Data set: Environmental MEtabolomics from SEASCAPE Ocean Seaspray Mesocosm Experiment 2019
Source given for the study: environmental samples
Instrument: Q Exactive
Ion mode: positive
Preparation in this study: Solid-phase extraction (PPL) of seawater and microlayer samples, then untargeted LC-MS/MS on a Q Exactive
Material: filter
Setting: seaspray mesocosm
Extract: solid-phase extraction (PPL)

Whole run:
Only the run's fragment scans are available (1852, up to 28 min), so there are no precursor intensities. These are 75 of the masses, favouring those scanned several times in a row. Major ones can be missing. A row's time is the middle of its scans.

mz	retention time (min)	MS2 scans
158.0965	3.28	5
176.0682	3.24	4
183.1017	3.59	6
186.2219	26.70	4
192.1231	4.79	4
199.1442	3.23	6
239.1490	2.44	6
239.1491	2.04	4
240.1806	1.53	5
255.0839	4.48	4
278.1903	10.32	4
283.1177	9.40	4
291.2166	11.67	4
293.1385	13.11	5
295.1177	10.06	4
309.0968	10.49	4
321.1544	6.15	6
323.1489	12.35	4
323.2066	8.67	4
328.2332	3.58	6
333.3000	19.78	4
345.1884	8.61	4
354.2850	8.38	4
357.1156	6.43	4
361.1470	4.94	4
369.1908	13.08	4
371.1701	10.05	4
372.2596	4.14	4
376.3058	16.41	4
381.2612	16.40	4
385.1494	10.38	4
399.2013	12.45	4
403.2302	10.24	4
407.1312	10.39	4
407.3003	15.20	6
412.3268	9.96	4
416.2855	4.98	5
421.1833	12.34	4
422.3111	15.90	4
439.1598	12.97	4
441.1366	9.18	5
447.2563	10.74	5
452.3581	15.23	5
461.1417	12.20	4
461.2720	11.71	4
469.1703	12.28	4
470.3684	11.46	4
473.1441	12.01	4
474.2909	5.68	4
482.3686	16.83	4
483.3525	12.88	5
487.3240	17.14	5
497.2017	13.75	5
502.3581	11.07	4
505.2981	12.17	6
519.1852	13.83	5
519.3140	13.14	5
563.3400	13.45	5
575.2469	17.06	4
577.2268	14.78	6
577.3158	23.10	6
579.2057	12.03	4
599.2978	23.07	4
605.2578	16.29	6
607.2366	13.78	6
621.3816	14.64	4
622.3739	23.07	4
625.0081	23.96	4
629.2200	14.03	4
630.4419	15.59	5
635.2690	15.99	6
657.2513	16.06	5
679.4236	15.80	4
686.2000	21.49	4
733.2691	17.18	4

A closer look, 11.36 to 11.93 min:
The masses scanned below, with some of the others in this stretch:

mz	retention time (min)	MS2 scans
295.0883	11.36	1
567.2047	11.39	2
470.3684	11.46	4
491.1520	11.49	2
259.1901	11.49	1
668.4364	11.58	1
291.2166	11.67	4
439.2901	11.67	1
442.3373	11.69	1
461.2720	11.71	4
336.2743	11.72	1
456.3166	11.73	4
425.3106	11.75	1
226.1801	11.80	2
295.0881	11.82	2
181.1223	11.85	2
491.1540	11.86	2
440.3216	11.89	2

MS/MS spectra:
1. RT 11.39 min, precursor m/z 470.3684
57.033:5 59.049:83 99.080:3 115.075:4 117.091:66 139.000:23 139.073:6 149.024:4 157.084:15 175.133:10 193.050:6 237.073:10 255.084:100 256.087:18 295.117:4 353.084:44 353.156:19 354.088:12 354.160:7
Fragments: 175.133 C9H19O3+, 117.091 C6H13O2+, 59.049 C3H7O+, 57.033 C3H5O+. Ion C23H52NO8+, likely [M+NH4]+ of C23H48O8; structure open.

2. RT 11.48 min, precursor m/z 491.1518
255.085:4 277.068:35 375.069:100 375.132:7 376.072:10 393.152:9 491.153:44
Fragment formulas: 375.069 C16H16NaO9+, 277.068 C12H14NaO6+. Ion C22H28NaO11+, likely [M+Na]+ of C22H28O11; structure open.

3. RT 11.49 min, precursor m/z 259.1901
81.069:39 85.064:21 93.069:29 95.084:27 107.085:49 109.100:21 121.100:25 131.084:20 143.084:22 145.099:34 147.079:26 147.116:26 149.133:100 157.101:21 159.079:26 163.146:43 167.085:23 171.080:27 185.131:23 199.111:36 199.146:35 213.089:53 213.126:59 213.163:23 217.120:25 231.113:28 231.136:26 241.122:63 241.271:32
Fragments: 149.133 C11H17+, 107.085 C8H11+, 81.069 C6H9+. Tentative composition C14H27O4+.

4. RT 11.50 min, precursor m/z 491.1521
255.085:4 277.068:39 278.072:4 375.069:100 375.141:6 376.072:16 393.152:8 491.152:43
Fragments: 393.152 C18H26NaO8+, 375.069 C16H16NaO9+, 277.068 C12H14NaO6+. Ion C22H28NaO11+, likely [M+Na]+ of C22H28O11; structure open.

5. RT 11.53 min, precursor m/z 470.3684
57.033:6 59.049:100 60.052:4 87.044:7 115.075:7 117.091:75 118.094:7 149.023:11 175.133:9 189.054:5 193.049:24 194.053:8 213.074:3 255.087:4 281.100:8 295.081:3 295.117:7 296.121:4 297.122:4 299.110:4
Assigned ions: 175.133 C9H19O3+, 117.091 C6H13O2+, 59.049 C3H7O+. Ion C23H52NO8+, likely [M+NH4]+ of C23H48O8; structure open.
Structure candidates for C23H48O8 [M+NH4]+, most likely first:
- CCOC(C)COC(C)COC(C)COC(C)COC(C)COC(C)COC(C)CO (0.23)
- CCOCC(C)OCC(C)OCC(C)OCC(C)OCC(C)OCC(C)OCC(C)O (0.16)
- not listed (0.61)

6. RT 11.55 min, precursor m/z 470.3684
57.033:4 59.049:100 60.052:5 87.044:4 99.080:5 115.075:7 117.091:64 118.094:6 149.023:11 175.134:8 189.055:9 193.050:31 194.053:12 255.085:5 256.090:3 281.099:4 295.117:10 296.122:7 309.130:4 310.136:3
Fragments: 175.134 C9H19O3+, 117.091 C6H13O2+, 115.075 C6H11O2+, 59.049 C3H7O+. Ion C23H52NO8+, likely [M+NH4]+ of C23H48O8; structure open. Class: Organooxygen compounds.
Structure candidates for C23H48O8 [M+NH4]+, most likely first:
- CCOC(C)COC(C)COC(C)COC(C)COC(C)COC(C)COC(C)CO (0.23)
- CCOCC(C)OCC(C)OCC(C)OCC(C)OCC(C)OCC(C)OCC(C)O (0.16)
- not listed (0.61)

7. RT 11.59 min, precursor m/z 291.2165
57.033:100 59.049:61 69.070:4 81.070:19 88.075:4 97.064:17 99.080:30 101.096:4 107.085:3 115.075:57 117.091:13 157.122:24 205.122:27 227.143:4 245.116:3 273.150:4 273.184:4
Tentatively C=CCOCC(C)OCC(C)OCC(C)OCC(C)O or a related isomer (C15H30O5, [M+H]+).
Structure candidates for C15H30O5 [M+H]+, most likely first:
- C=CCOCC(C)OCC(C)OCC(C)OCC(C)O (0.40)
- 2-[2-[2-(2-prop-2-enoxypropoxy)propoxy]propoxy]propan-1-ol, C=CCOC(C)COC(C)COC(C)COC(C)CO (0.18)
- not listed (0.42)

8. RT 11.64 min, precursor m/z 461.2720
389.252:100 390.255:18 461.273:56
Ion C21H42NaO9+, likely [M+Na]+ of C21H42O9; structure open.
Structure candidates for C21H42O9 [M+Na]+, most likely first:
- CC(O)COC(C)COC(C)COC(C)COC(C)COC(C)COCCC(=O)O (0.24)
- CC(O)COC(C)COC(C)COC(C)COC(C)COC(C)COC(C)C(=O)O (in silico) (0.11)
- not listed (0.65)

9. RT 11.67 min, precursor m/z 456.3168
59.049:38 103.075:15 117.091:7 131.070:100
Comes out with scan 8, and together they fit one molecule, C21H42O9, as [M+Na]+ there and [M+NH4]+ here. That would make the ion C21H46NO9+.
Structure candidates for C21H42O9 [M+NH4]+, most likely first:
- CC(O)COC(C)COC(C)COC(C)COC(C)COC(C)COC(C)C(=O)O (in silico) (0.15)
- CC(O)COC(C)COC(C)COC(C)COC(C)COC(C)COCCC(=O)O (0.05)
- not listed (0.80)

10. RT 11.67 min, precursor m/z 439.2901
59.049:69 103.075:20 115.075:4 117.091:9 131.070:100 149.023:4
Elutes with scan 8, and together they fit one molecule, C21H42O9, as [M+Na]+ there and [M+H]+ here. So this ion is probably C21H43O9+.
Structure candidates for C21H42O9 [M+H]+, most likely first:
- CC(O)COC(C)COC(C)COC(C)COC(C)COC(C)COC(C)C(=O)O (in silico) (0.17)
- CC(O)COC(C)COC(C)COC(C)COC(C)COC(C)COCCC(=O)O (0.08)
- not listed (0.75)

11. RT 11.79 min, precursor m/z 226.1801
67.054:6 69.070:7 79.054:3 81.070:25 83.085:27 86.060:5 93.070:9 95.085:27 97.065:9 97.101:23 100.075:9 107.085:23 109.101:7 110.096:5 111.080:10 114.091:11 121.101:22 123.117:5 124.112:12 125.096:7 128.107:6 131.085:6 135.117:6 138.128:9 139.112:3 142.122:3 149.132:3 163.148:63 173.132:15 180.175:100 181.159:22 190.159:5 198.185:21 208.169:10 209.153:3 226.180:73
Peaks explained: 180.175 C12H22N+, 163.148 C12H19+, 83.085 C6H11+. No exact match. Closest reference: Brassylic acid, O=C(O)CCCCCCCCCCCC(=O)O ([M+H-H2O]+ 227.1642), shifted by -0.9840 (+HN -O). Ion formula C13H24NO2+. The formula is firmer than the structure.

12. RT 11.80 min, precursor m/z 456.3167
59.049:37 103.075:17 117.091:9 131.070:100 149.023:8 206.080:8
Elutes with scan 8, and together they fit one molecule, C21H42O9, as [M+Na]+ there and [M+NH4]+ here. That would make the ion C21H46NO9+.
Structure candidates for C21H42O9 [M+NH4]+, most likely first:
- CC(O)COC(C)COC(C)COC(C)COC(C)COC(C)COC(C)C(=O)O (in silico) (0.15)
- CC(O)COC(C)COC(C)COC(C)COC(C)COC(C)COCCC(=O)O (0.05)
- not listed (0.80)

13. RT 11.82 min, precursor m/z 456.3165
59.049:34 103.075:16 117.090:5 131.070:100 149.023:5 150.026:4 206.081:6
Comes out with scan 8, and together they fit one molecule, C21H42O9, as [M+Na]+ there and [M+NH4]+ here. So this ion is probably C21H46NO9+.
Structure candidates for C21H42O9 [M+NH4]+, most likely first:
- CC(O)COC(C)COC(C)COC(C)COC(C)COC(C)COC(C)C(=O)O (in silico) (0.15)
- CC(O)COC(C)COC(C)COC(C)COC(C)COC(C)COCCC(=O)O (0.05)
- not listed (0.80)

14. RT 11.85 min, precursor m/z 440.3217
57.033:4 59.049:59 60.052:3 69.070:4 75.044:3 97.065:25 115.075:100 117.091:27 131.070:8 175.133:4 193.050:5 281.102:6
Fragment formulas: 117.091 C6H13O2+, 115.075 C6H11O2+, 59.049 C3H7O+. Ion C21H46NO8+, likely [M+NH4]+ of C21H42O8; structure open.
Structure candidates for C21H42O8 [M+NH4]+, most likely first:
- CC(O)COC(C)COC(C)COC(C)COC(C)COC(C)COCC1CO1 (in silico) (0.10)
- CC(=O)COC(C)COC(C)COC(C)COC(C)COC(C)COC(C)CO (in silico) (0.03)
- not listed (0.87)

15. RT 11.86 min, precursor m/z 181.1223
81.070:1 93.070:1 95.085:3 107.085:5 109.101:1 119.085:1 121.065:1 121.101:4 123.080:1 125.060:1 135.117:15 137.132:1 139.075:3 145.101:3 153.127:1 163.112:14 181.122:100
Fragment formulas: 163.112 C11H15O+, 135.117 C10H15+, 107.085 C8H11+. [M+H]+ of Dihydroactinidiolide (C11H16O2); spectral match. CC1(C)CCCC2(C)OC(=O)C=C12

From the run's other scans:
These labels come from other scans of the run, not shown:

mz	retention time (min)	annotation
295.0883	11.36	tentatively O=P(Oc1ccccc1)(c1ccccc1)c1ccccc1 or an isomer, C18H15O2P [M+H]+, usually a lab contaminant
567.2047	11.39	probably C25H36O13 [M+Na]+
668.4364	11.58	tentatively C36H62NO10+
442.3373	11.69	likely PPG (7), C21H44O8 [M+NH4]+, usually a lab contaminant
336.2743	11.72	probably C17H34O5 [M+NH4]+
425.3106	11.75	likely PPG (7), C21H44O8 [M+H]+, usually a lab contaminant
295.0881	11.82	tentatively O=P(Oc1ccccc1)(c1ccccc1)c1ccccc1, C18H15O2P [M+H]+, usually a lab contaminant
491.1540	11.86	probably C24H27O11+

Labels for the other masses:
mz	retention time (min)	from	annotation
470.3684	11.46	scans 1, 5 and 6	probably C23H48O8 [M+NH4]+
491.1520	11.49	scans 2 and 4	probably C22H28O11 [M+Na]+
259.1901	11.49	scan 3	tentatively C14H27O4+
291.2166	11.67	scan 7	tentatively C=CCOCC(C)OCC(C)OCC(C)OCC(C)O or an isomer, C15H30O5 [M+H]+, usually a lab contaminant
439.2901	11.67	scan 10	probably C21H42O9 [M+H]+
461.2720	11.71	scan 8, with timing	probably [M+Na]+ of the molecule that gives 439.2901 (C21H42O9)
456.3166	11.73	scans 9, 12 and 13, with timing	probably [M+NH4]+ of the molecule that gives 439.2901 (C21H42O9)
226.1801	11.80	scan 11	C13H24NO2+
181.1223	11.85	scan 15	putatively Dihydroactinidiolide, C11H16O2 [M+H]+
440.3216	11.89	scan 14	probably C21H42O8 [M+NH4]+

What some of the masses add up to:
- At 11.67 min, 3 masses probably come from one molecule, C21H42O9: 439.2901 [M+H]+, 461.2720 [M+Na]+ and 456.3166 [M+NH4]+.